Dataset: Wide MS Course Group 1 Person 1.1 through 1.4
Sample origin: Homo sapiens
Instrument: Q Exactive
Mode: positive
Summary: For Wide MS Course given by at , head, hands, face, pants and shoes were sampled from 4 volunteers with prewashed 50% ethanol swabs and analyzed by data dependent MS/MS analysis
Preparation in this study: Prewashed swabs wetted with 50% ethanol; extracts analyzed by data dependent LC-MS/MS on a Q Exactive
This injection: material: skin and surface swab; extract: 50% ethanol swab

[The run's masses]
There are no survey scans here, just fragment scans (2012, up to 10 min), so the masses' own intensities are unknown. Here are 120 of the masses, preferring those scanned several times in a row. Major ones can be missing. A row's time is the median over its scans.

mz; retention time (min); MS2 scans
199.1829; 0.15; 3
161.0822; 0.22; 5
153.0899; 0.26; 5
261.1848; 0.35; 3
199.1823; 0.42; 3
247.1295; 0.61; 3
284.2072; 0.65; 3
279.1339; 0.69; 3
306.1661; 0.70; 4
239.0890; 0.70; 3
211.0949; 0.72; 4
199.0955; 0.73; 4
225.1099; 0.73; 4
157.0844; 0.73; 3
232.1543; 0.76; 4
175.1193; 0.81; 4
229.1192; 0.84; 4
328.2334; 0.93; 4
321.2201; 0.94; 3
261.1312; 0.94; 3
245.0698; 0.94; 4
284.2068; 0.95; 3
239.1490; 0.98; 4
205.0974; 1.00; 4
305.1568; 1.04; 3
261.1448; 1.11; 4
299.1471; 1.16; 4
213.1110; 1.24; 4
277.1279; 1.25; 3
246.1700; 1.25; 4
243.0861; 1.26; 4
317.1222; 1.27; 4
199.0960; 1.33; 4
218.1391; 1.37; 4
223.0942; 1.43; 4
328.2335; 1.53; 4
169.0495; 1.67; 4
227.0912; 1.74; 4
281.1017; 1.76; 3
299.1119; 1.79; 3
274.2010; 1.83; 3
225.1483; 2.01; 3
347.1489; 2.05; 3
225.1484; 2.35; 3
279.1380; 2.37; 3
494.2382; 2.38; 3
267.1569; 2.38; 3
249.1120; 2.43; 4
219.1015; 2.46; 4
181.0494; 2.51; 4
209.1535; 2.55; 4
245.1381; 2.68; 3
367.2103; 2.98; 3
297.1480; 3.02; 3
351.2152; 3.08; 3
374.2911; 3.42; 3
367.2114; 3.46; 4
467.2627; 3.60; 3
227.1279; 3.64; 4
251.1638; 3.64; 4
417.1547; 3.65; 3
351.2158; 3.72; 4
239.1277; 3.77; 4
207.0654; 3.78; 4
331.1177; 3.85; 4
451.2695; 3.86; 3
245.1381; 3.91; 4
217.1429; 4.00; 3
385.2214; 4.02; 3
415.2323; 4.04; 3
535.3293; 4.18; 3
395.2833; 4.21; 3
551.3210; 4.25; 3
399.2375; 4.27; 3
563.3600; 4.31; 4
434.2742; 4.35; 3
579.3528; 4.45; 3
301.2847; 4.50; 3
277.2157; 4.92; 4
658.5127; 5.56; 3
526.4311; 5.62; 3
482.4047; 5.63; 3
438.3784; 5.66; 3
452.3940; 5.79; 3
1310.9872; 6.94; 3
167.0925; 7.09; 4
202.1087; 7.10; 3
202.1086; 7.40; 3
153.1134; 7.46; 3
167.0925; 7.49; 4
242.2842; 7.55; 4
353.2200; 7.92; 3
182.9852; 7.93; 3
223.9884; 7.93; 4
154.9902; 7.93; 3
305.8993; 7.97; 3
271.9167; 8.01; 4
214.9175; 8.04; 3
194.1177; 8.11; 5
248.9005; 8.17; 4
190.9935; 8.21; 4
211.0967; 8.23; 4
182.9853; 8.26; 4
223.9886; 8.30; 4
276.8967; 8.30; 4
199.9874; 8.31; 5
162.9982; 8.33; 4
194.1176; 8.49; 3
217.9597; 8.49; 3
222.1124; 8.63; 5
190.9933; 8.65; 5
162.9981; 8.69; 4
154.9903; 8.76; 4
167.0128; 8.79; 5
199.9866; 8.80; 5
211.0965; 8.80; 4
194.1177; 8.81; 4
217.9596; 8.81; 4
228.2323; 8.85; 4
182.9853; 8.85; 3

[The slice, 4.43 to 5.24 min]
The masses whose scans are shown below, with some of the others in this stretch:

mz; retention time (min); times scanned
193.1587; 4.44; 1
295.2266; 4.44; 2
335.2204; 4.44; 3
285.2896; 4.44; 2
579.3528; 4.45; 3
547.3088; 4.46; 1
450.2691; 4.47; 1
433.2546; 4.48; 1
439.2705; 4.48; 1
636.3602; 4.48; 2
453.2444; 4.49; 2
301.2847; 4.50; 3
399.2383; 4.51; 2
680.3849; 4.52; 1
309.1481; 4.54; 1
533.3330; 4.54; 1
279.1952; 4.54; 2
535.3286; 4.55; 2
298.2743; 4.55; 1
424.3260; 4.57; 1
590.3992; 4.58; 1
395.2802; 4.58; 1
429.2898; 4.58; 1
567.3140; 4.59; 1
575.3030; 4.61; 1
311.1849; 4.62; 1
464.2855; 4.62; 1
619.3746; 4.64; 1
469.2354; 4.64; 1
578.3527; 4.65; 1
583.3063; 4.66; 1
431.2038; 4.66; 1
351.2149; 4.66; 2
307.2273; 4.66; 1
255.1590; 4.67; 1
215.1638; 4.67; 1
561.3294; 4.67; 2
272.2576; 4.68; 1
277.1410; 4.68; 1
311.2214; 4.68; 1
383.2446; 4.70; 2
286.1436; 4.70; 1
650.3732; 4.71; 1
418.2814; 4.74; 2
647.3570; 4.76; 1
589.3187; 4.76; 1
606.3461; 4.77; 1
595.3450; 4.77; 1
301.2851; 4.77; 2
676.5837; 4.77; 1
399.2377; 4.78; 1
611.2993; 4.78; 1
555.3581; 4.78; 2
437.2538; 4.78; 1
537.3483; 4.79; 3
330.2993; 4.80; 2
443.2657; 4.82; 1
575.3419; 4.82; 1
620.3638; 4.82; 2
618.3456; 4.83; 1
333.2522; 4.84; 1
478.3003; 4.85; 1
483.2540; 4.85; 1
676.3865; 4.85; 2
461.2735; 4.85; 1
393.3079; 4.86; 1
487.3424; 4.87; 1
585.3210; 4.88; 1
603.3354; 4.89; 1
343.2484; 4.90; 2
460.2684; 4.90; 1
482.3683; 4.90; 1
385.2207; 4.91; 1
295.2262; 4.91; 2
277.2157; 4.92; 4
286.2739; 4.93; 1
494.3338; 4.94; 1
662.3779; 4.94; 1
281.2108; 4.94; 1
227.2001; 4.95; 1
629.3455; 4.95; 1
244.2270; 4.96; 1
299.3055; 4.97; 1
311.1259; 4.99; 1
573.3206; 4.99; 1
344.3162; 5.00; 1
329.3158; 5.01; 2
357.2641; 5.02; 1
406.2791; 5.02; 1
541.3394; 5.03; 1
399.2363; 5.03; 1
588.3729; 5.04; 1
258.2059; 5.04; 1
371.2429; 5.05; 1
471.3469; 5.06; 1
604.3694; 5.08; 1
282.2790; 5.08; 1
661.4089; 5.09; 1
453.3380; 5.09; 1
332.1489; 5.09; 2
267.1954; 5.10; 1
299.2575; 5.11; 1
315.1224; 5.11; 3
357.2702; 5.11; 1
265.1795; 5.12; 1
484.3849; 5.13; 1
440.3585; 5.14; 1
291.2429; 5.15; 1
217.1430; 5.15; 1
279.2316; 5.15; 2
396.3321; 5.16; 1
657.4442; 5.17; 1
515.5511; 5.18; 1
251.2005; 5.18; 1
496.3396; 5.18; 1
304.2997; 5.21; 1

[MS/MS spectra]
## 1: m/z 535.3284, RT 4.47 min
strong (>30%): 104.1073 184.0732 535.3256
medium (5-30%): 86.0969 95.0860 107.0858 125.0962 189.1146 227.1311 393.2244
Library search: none. No formula scored well. Low-mass fragments fit 107.0858 C8H11+, 104.1073 C5H14NO+, 95.0860 C7H11+, 86.0969 C5H12N+. Often a marker: 104.1073 (choline); isomers are possible.

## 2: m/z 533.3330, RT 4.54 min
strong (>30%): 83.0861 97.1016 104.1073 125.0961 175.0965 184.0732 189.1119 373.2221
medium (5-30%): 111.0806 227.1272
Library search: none. Candidate ion formulas, none certain: C28H45N4O6+, score 0.13. Low-mass fragments fit 111.0806 C7H11O+, 104.1073 C5H14NO+, 97.1016 C7H13+, 83.0861 C6H11+. Often a marker: 104.1073 (choline); isomers are possible.

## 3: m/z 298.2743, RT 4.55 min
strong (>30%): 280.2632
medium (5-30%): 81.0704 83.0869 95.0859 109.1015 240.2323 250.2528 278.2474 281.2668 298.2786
Ion C18H36NO2+, likely [M+H]+ of C18H35NO2; structure open. (p = 0.73).
Annotated peaks:
81.0704 C6H9+
95.0859 C7H11+
109.1015 C8H13+
240.2323 C15H30NO+ (loss of C3H6O)
250.2528 C17H32N+ (loss of CH4O2)
280.2632 C18H34NO+ (loss of H2O)

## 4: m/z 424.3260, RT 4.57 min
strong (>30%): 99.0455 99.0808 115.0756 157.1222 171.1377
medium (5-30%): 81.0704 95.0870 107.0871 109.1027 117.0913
Tentatively C=CCOCC(C)OCC(C)OCC(C)OCC(C)OCC(C)OCC(C)O (C21H42O7, [M+NH4]+). (p = 0.55). Likely class: Organooxygen compounds. This scan alone may not settle the call.
Structure candidates for C21H42O7 [M+NH4]+, most likely first:
C=CCOCC(C)OCC(C)OCC(C)OCC(C)OCC(C)OCC(C)O 0.55
not listed 0.45
Annotated peaks:
81.0704 C6H9+
99.0808 C6H11O+
115.0756 C6H11O2+
117.0913 C6H13O2+
157.1222 C9H17O2+
171.1377 C10H19O2+

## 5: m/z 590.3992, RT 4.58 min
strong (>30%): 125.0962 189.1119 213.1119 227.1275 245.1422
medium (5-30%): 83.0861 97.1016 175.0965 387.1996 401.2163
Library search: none. Candidate ion formulas, none certain: C29H56N3O9+, score 0.10. Low-mass fragments fit 97.1016 C7H13+, 83.0861 C6H11+.

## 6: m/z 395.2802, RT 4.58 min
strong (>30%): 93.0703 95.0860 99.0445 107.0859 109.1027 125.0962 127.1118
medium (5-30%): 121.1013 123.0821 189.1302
Ion formula C23H39O5+; adduct and structure open. (p = 0.98).
Annotated peaks:
93.0703 C7H9+
95.0860 C7H11+
99.0445 C5H7O2+
107.0859 C8H11+
127.1118 C8H15O+

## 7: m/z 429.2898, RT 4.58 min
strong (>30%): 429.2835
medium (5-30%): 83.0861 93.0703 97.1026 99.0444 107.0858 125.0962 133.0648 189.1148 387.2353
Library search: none. No formula scored well. Low-mass fragments fit 107.0858 C8H11+, 99.0444 C5H7O2+, 93.0703 C7H9+, 83.0861 C6H11+.

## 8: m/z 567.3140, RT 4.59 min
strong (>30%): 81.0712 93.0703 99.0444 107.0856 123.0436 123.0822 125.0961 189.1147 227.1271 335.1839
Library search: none. No formula scored well. Low-mass fragments fit 107.0856 C8H11+, 99.0444 C5H7O2+, 93.0703 C7H9+.

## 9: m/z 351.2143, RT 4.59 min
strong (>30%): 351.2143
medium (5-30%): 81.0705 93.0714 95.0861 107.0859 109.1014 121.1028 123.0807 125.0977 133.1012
Tentative composition C18H32NaO5+. (p = 0.58).
Annotated peaks:
81.0705 C6H9+
95.0861 C7H11+
107.0859 C8H11+
109.1014 C8H13+
133.1012 C10H13+
351.2143 precursor

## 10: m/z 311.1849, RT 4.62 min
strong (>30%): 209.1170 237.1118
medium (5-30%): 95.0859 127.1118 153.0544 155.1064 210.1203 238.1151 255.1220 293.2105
Tentative composition C17H27O5+. (p = 0.89).
Annotated peaks:
95.0859 C7H11+
127.1118 C8H15O+
153.0544 C8H9O3+
155.1064 C9H15O2+
209.1170 C12H17O3+
237.1118 C13H17O4+ (loss of C4H10O)
255.1220 C13H19O5+ (loss of C4H8)

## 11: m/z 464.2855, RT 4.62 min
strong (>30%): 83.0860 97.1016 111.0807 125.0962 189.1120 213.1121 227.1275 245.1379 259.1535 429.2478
Ion formula C22H42NO9+; adduct and structure open. (p = 1.00).
Annotated peaks:
83.0860 C6H11+
97.1016 C7H13+
111.0807 C7H11O+
189.1120 C9H17O4+
213.1121 C11H17O4+
227.1275 C12H19O4+
245.1379 C12H21O5+
259.1535 C13H23O5+
429.2478 C22H37O8+ (loss of H2O + NH3)

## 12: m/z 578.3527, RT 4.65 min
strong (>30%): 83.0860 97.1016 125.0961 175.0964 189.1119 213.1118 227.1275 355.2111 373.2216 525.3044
Ion formula C28H52NO11+; adduct and structure open. (p = 0.99). Likely class: Glycerolipids.
Annotated peaks:
83.0860 C6H11+
97.1016 C7H13+
175.0964 C8H15O4+
189.1119 C9H17O4+
213.1118 C11H17O4+
227.1275 C12H19O4+
355.2111 C19H31O6+
373.2216 C19H33O7+
525.3044 C28H45O9+ (loss of 2 H2O + NH3)

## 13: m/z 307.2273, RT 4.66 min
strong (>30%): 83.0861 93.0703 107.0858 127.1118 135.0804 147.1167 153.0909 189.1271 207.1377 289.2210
Ion C19H31O3+, likely [M+H]+ of C19H30O3; structure open. (p = 0.80).
Annotated peaks:
83.0861 C6H11+
93.0703 C7H9+
107.0858 C8H11+
127.1118 C8H15O+
147.1167 C11H15+
153.0909 C9H13O2+
189.1271 C13H17O+
207.1377 C13H19O2+

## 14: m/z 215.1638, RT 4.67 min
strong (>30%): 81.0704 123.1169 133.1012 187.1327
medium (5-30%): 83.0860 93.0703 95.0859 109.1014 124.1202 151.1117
Ion C12H23O3+, likely [M+H]+ of C12H22O3; structure open. (p = 0.97). Likely class: Fatty Acyls.
Structure candidates for C12H22O3 [M+H]+, most likely first:
ethyl 9-oxodecanoate, CCOC(=O)CCCCCCCC(C)=O 0.43
not listed 0.57
Annotated peaks:
81.0704 C6H9+
83.0860 C6H11+
93.0703 C7H9+
95.0859 C7H11+
109.1014 C8H13+
123.1169 C9H15+ (loss of C3H8O3)
133.1012 C10H13+
151.1117 C10H15O+
187.1327 C10H19O3+ (loss of C2H4)

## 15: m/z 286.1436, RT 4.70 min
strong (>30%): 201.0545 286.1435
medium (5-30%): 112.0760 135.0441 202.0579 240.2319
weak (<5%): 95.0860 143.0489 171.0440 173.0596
C17H19NO3, [M+H]+: Piperine or an isomer (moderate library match). O=C(C=CC=Cc1ccc2c(c1)OCO2)N1CCCCC1.
Annotated peaks:
112.0760 C6H10NO+
135.0441 C8H7O2+
143.0489 C10H7O+
171.0440 C11H7O2+
173.0596 C11H9O2+
201.0545 C12H9O3+ (loss of C5H11N)
286.1435 precursor

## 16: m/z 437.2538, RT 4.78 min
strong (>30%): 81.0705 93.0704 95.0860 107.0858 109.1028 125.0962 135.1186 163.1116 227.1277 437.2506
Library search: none. No formula scored well. Low-mass fragments fit 107.0858 C8H11+, 95.0860 C7H11+, 93.0704 C7H9+, 81.0705 C6H9+.

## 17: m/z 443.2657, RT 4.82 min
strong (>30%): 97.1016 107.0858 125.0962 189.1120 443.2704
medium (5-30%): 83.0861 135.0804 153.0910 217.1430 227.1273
Ion formula C23H39O8+; adduct and structure open. (p = 0.94).
Annotated peaks:
83.0861 C6H11+
97.1016 C7H13+
107.0858 C8H11+
153.0910 C9H13O2+
189.1120 C9H17O4+
217.1430 C11H21O4+
227.1273 C12H19O4+

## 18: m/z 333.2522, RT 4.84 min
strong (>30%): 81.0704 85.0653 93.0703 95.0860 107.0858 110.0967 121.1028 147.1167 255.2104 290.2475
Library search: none. Candidate ion formulas, none certain: C20H33N2O2+, score 0.14. Neutral losses: HNCO to 290.2475. Low-mass fragments fit 147.1167 C11H15+, 110.0967 C7H12N+, 107.0858 C8H11+, 95.0860 C7H11+, 93.0703 C7H9+, 85.0653 C5H9O+, 81.0704 C6H9+.

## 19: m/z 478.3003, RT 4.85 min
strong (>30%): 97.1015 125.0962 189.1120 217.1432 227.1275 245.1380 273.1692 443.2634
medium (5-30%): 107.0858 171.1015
Ion C23H44NO9+, likely [M+NH4]+ of C23H40O9; structure open. (p = 0.98). Likely class: Glycerolipids.
Structure candidates for C23H40O9 [M+NH4]+, most likely first:
CCOC(=O)CCCCCCCC(=O)OCC(O)COC(=O)CCCCCCCC(=O)O (in silico) 0.08
CCOC(=O)CCCCCCCC(=O)OCC(CO)OC(=O)CCCCCCCC(=O)O (in silico) 0.06
CCOC(=O)CCCCCCCC(=O)OC(CO)COC(=O)CCCCCCCC(=O)O (in silico) 0.03
not listed 0.83
Annotated peaks:
97.1015 C7H13+
107.0858 C8H11+
171.1015 C9H15O3+
189.1120 C9H17O4+
217.1432 C11H21O4+
227.1275 C12H19O4+
245.1380 C12H21O5+
273.1692 C14H25O5+
443.2634 C23H39O8+ (loss of H2O + NH3)

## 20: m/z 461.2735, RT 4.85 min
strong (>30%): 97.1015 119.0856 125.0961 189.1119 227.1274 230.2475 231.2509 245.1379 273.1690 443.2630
Elutes with scan 19, and the two masses fit one molecule, C23H40O9, as [M+NH4]+ there and [M+H]+ here. That would make the ion C23H41O9+.
Annotated peaks:
97.1015 C7H13+
119.0856 C9H11+
189.1119 C9H17O4+
227.1274 C12H19O4+
245.1379 C12H21O5+
273.1690 C14H25O5+
443.2630 C23H39O8+ (loss of H2O)

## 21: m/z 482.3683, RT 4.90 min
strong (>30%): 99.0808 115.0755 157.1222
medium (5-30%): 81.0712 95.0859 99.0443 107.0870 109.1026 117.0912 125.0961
Ion C24H52NO8+, likely [M+NH4]+ of C24H48O8; structure open. (p = 0.90).
Annotated peaks:
95.0859 C7H11+
99.0443 C5H7O2+
99.0808 C6H11O+
115.0755 C6H11O2+
117.0912 C6H13O2+
157.1222 C9H17O2+

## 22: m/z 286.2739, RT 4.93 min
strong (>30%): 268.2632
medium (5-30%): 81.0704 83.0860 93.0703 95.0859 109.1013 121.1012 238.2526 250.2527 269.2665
Ion C17H36NO2+, likely [M+H]+ of C17H35NO2; structure open. (p = 0.96).
Annotated peaks:
81.0704 C6H9+
83.0860 C6H11+
93.0703 C7H9+
95.0859 C7H11+
109.1013 C8H13+
238.2526 C16H32N+ (loss of CH4O2)
250.2527 C17H32N+ (loss of 2 H2O)
268.2632 C17H34NO+ (loss of H2O)

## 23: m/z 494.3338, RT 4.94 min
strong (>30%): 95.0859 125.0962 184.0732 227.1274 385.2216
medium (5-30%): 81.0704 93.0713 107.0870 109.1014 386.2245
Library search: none. No formula scored well. Low-mass fragments fit 109.1014 C8H13+, 95.0859 C7H11+, 81.0704 C6H9+.

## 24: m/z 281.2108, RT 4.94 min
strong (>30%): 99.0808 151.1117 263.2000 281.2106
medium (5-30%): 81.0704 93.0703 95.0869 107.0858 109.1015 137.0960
Ion formula C17H29O3+; adduct and structure open. (p = 1.00).
Annotated peaks:
81.0704 C6H9+
93.0703 C7H9+
99.0808 C6H11O+
107.0858 C8H11+
109.1015 C8H13+
137.0960 C9H13O+
151.1117 C10H15O+
263.2000 C17H27O2+ (loss of H2O)
281.2106 precursor

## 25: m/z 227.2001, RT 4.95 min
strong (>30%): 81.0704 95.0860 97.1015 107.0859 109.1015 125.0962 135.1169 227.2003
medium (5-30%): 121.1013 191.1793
Ion formula C14H27O2+; adduct and structure open. (p = 1.00).
Annotated peaks:
81.0704 C6H9+
95.0860 C7H11+
97.1015 C7H13+
107.0859 C8H11+
109.1015 C8H13+
191.1793 C14H23+ (loss of 2 H2O)
227.2003 precursor

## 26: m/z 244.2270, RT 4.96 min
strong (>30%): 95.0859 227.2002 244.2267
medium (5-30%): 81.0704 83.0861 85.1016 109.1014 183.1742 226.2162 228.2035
Tentatively N-lauroylethanolamine, CCCCCCCCCCCC(=O)NCCO or a related isomer (C14H29NO2, [M+H]+). (p = 0.52). Likely class: Organonitrogen compounds.
Annotated peaks:
81.0704 C6H9+
83.0861 C6H11+
85.1016 C6H13+
95.0859 C7H11+
109.1014 C8H13+
183.1742 C12H23O+ (loss of C2H7NO)
226.2162 C14H28NO+ (loss of H2O)
227.2002 C14H27O2+ (loss of NH3)
244.2267 precursor

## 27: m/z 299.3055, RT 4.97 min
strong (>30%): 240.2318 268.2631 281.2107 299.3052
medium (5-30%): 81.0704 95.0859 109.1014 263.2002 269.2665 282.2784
Ion C18H39N2O+, likely [M+H]+ of C18H38N2O; structure open. (p = 0.95).
Annotated peaks:
81.0704 C6H9+
95.0859 C7H11+
109.1014 C8H13+
240.2318 C15H30NO+ (loss of C3H9N)
268.2631 C17H34NO+ (loss of CH5N)
282.2784 C18H36NO+ (loss of NH3)
299.3052 precursor

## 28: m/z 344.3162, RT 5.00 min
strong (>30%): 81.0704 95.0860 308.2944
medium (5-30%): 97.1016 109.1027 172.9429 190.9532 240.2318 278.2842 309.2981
Ion C20H42NO3+, likely [M+H]+ of C20H41NO3; structure open. (p = 0.86).
Annotated peaks:
81.0704 C6H9+
95.0860 C7H11+
97.1016 C7H13+
240.2318 C15H30NO+
278.2842 C19H36N+
308.2944 C20H38NO+ (loss of 2 H2O)

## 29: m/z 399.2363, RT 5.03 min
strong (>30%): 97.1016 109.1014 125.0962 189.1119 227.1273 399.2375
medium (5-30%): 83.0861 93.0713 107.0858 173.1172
Ion formula C21H35O7+; adduct and structure open. Possibly formed in the source. (p = 0.94).
Annotated peaks:
83.0861 C6H11+
97.1016 C7H13+
107.0858 C8H11+
109.1014 C8H13+
173.1172 C9H17O3+
189.1119 C9H17O4+
227.1273 C12H19O4+
399.2375 precursor

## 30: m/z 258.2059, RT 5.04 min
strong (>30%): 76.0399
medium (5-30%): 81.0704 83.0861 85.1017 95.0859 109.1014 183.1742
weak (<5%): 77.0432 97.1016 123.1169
Level 3: C14H27NO3 | [M+H]+ | N-Lauroylglycine or isomer | CCCCCCCCCCCC(=O)NCC(=O)O Chain isomers are possible.
Annotated peaks:
76.0399 C2H6NO2+
81.0704 C6H9+
83.0861 C6H11+
85.1017 C6H13+
95.0859 C7H11+
97.1016 C7H13+
109.1014 C8H13+
123.1169 C9H15+
183.1742 C12H23O+ (loss of C2H5NO2)

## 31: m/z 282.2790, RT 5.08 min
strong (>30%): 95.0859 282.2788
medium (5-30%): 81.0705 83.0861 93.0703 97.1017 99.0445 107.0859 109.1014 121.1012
Ion formula C18H36NO+; adduct and structure open. (p = 1.00).
Annotated peaks:
81.0705 C6H9+
83.0861 C6H11+
93.0703 C7H9+
95.0859 C7H11+
97.1017 C7H13+
107.0859 C8H11+
109.1014 C8H13+
282.2788 precursor

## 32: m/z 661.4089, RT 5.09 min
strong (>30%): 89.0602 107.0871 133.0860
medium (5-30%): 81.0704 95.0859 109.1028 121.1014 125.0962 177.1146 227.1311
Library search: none. No formula scored well. Low-mass fragments fit 133.0860 C6H13O3+, 95.0859 C7H11+, 89.0602 C4H9O2+, 81.0704 C6H9+. Often a marker: 133.0860 (polyethylene glycol unit), 89.0602 (polyethylene glycol unit); isomers are possible.

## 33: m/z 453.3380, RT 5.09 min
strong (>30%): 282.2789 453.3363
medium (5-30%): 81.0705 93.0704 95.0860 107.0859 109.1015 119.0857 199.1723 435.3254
Ion formula C30H45O3+; adduct and structure open. (p = 0.98).
Annotated peaks:
81.0705 C6H9+
93.0704 C7H9+
95.0860 C7H11+
107.0859 C8H11+
109.1015 C8H13+
119.0857 C9H11+
435.3254 C30H43O2+ (loss of H2O)
453.3363 precursor

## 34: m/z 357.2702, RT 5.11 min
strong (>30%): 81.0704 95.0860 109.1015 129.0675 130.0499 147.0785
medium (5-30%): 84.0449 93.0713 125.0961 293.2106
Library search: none. No formula scored well. Low-mass fragments fit 130.0499 C5H8NO3+, 109.1015 C8H13+, 95.0860 C7H11+, 84.0449 C4H6NO+, 81.0704 C6H9+. Often a marker: 84.0449 (glutamate or glutamine fragment); isomers are possible.

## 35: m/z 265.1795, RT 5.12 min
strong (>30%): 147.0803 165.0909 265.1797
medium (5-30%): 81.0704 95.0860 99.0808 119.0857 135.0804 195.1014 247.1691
Ion formula C16H25O3+; adduct and structure open. (p = 1.00).
Annotated peaks:
81.0704 C6H9+
95.0860 C7H11+
99.0808 C6H11O+
119.0857 C9H11+
147.0803 C10H11O+
165.0909 C10H13O2+
195.1014 C11H15O3+ (loss of C5H10)
247.1691 C16H23O2+ (loss of H2O)
265.1797 precursor

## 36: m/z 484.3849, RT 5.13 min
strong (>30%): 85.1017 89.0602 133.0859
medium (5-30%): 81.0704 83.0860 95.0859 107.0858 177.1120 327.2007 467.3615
Ion C24H54NO8+, likely [M+NH4]+ of C24H50O8; structure open. (p = 0.98). Likely class: Organooxygen compounds.
Structure candidates for C24H50O8 [M+NH4]+, most likely first:
CCCCCCCCCCOCCOCCOCCOCCOCCOCCOCCO 0.50
not listed 0.50
Annotated peaks:
81.0704 C6H9+
83.0860 C6H11+
85.1017 C6H13+
89.0602 C4H9O2+
95.0859 C7H11+
107.0858 C8H11+
133.0859 C6H13O3+
177.1120 C8H17O4+
327.2007 C14H31O8+

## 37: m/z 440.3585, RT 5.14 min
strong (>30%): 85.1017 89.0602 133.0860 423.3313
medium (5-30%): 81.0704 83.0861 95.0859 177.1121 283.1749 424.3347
Ion C22H50NO7+, likely [M+NH4]+ of C22H46O7; structure open. (p = 0.96). Likely class: Organooxygen compounds.
Structure candidates for C22H46O7 [M+NH4]+, most likely first:
CCCCCCCCCCOCCOCCOCCOCCOCCOCCO 0.45
CC(C)CCCCCCCOCCOCCOCCOCCOCCOCCO 0.06
not listed 0.49
Annotated peaks:
81.0704 C6H9+
83.0861 C6H11+
85.1017 C6H13+
89.0602 C4H9O2+
95.0859 C7H11+
133.0860 C6H13O3+
177.1121 C8H17O4+
283.1749 C12H27O7+
423.3313 C22H47O7+ (loss of NH3)

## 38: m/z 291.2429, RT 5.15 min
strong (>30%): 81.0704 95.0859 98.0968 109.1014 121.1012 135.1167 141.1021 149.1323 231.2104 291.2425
Tentative composition C18H31N2O+. (p = 0.89).
Annotated peaks:
81.0704 C6H9+
95.0859 C7H11+
98.0968 C6H12N+
109.1014 C8H13+
135.1167 C10H15+
141.1021 C7H13N2O+
149.1323 C11H17+
231.2104 C17H27+ (loss of CH4N2O)
291.2425 precursor

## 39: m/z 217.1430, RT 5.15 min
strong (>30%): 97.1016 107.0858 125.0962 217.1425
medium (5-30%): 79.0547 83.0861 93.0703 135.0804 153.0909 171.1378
Ion formula C11H21O4+; adduct and structure open. (p = 1.00).
Annotated peaks:
79.0547 C6H7+
83.0861 C6H11+
93.0703 C7H9+
97.1016 C7H13+
107.0858 C8H11+
153.0909 C9H13O2+
171.1378 C10H19O2+ (loss of CH2O2)
217.1425 precursor

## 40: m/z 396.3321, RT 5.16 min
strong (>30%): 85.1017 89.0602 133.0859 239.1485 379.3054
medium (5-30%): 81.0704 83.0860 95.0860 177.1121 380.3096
Ion C20H46NO6+, likely [M+NH4]+ of C20H42O6; structure open. (p = 0.89). Likely class: Organooxygen compounds.
Structure candidates for C20H42O6 [M+NH4]+, most likely first:
2-[2-[2-[2-(2-decoxyethoxy)ethoxy]ethoxy]ethoxy]ethanol, CCCCCCCCCCOCCOCCOCCOCCOCCO 0.52
CCCCC(C)CCCCOCCOCCOCCOCCOCCO 0.06
CCCCCCC(C)CCOCCOCCOCCOCCOCCO 0.05
CC(C)CCCCCCCOCCOCCOCCOCCOCCO 0.04
CCCCCC(C)CCCOCCOCCOCCOCCOCCO 0.04
not listed 0.29
Annotated peaks:
81.0704 C6H9+
83.0860 C6H11+
85.1017 C6H13+
89.0602 C4H9O2+
95.0860 C7H11+
133.0859 C6H13O3+
177.1121 C8H17O4+
239.1485 C10H23O6+
379.3054 C20H43O6+ (loss of NH3)

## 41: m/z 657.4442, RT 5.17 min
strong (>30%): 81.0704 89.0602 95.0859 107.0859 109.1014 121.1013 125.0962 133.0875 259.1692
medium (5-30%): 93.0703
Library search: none. No formula scored well. Low-mass fragments fit 109.1014 C8H13+, 107.0859 C8H11+, 95.0859 C7H11+, 93.0703 C7H9+, 89.0602 C4H9O2+, 81.0704 C6H9+. Often a marker: 89.0602 (polyethylene glycol unit); isomers are possible.

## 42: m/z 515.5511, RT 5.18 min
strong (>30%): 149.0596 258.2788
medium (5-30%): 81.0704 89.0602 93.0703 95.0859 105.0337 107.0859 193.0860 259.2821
Tentative composition C32H71N2O2+. Another ion of the same compound would help confirm this.

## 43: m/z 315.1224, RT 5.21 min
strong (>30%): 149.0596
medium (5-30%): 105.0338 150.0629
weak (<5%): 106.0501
Tentatively Diethylene glycol dibenzoate, O=C(OCCOCCOC(=O)c1ccccc1)c1ccccc1 (C18H18O5, [M+H]+). (p = 0.52).
Structure candidates for C18H18O5 [M+H]+, most likely first:
Diethylene glycol dibenzoate, O=C(OCCOCCOC(=O)c1ccccc1)c1ccccc1 0.52
not listed 0.48
Annotated peaks:
105.0338 C7H5O+
149.0596 C9H9O2+

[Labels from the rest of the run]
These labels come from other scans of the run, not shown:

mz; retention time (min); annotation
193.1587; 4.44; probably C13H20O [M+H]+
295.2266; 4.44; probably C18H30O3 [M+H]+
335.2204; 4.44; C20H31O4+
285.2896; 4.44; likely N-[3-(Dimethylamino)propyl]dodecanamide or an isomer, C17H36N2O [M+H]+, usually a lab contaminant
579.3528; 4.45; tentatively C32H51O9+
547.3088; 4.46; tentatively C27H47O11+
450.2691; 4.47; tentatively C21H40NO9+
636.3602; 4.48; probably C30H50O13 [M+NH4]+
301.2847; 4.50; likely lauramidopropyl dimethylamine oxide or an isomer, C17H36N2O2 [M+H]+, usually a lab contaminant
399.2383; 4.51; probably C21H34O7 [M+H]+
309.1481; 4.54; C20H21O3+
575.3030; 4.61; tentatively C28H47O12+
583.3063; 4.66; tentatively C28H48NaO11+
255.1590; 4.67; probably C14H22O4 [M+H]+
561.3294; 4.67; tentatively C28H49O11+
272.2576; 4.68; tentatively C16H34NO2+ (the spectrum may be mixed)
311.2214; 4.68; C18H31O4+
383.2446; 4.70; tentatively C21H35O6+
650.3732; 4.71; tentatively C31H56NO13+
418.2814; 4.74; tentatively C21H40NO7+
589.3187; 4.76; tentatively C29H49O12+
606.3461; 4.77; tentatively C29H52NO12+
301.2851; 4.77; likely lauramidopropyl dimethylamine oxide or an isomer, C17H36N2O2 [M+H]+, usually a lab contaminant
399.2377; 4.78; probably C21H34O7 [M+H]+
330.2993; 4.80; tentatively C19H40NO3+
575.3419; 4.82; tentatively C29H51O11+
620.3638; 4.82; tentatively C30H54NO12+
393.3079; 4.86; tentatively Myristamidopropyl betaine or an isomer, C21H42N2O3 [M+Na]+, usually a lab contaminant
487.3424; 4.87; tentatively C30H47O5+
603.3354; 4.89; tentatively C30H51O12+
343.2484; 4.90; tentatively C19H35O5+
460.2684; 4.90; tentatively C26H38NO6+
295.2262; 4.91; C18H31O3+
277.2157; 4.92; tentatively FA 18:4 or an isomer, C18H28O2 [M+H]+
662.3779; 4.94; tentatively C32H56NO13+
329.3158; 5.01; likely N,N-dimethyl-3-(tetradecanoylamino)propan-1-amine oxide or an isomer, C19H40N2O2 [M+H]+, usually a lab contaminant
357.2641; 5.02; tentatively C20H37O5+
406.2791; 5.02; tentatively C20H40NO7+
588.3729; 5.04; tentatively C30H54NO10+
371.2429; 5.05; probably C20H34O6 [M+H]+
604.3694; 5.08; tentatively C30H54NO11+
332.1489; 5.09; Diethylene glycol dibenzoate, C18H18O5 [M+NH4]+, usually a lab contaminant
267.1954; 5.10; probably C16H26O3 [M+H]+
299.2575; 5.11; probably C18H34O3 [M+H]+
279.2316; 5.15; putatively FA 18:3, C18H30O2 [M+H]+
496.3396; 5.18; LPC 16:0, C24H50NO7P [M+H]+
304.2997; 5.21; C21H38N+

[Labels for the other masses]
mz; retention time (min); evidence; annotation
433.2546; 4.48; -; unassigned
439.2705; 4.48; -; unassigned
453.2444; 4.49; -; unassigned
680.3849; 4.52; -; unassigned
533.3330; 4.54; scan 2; unassigned
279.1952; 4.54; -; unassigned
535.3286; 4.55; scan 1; unassigned
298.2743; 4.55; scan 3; probably C18H35NO2 [M+H]+
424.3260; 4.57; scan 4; tentatively C=CCOCC(C)OCC(C)OCC(C)OCC(C)OCC(C)OCC(C)O, C21H42O7 [M+NH4]+, usually a lab contaminant
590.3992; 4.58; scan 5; unassigned
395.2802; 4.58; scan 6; C23H39O5+
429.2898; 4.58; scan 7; unassigned
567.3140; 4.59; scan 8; unassigned
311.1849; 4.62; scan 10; tentatively C17H27O5+
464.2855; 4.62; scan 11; C22H42NO9+
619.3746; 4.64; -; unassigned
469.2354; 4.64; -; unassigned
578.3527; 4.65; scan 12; C28H52NO11+
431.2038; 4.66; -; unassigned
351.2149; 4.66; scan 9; tentatively C18H32NaO5+
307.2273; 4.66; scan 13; probably C19H30O3 [M+H]+
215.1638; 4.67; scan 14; probably C12H22O3 [M+H]+
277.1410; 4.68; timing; probably [M+Na]+ of the molecule that gives 255.1590 (C14H22O4)
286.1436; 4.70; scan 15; tentatively Piperine or an isomer, C17H19NO3 [M+H]+
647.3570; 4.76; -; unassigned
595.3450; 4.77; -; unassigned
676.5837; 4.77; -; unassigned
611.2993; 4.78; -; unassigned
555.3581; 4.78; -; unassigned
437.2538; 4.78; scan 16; unassigned
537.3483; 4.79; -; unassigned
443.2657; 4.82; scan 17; C23H39O8+
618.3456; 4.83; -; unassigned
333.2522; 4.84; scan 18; unassigned
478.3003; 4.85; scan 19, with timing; probably [M+NH4]+ of the molecule that gives 461.2735 (C23H40O9)
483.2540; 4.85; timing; probably [M+Na]+ of the molecule that gives 461.2735 (C23H40O9)
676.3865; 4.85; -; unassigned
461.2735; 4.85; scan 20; probably C23H40O9 [M+H]+
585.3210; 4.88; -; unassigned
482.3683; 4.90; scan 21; probably C24H48O8 [M+NH4]+
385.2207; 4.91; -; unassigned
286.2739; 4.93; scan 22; probably C17H35NO2 [M+H]+
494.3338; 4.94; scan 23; unassigned
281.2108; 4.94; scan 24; C17H29O3+
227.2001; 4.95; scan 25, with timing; probably [M+H-NH3]+ of the molecule that gives 244.2270 (tentatively N-lauroylethanolamine or an isomer)
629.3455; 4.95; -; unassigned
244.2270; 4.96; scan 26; tentatively N-lauroylethanolamine or an isomer, C14H29NO2 [M+H]+
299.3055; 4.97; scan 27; probably C18H38N2O [M+H]+
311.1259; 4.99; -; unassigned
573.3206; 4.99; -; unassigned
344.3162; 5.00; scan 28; probably C20H41NO3 [M+H]+
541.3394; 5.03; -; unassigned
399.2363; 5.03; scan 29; C21H35O7+
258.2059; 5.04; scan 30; tentatively N-Lauroylglycine or an isomer, C14H27NO3 [M+H]+
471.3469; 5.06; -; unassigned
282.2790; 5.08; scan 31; C18H36NO+
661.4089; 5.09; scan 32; unassigned
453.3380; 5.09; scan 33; C30H45O3+
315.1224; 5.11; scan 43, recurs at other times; tentatively Diethylene glycol dibenzoate, C18H18O5 [M+H]+, usually a lab contaminant (perhaps background, or a peak's tail)
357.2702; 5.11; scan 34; unassigned
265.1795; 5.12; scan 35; C16H25O3+
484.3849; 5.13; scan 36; probably C24H50O8 [M+NH4]+
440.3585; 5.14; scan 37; probably C22H46O7 [M+NH4]+
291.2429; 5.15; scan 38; tentatively C18H31N2O+
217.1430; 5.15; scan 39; C11H21O4+
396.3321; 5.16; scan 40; probably C20H42O6 [M+NH4]+
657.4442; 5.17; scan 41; unassigned
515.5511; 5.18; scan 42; tentatively C32H71N2O2+
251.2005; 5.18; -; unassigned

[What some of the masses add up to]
- At 4.67 min, 2 masses probably come from one molecule, C14H22O4: 255.1590 [M+H]+ and 277.1410 [M+Na]+.
- At 4.85 min, 3 masses probably come from one molecule, C23H40O9: 461.2735 [M+H]+, 483.2540 [M+Na]+ and 478.3003 [M+NH4]+.
- At 4.96 min, 2 masses probably come from one molecule, tentatively N-lauroylethanolamine or an isomer (C14H29NO2): 244.2270 [M+H]+ and 227.2001 [M+H-NH3]+.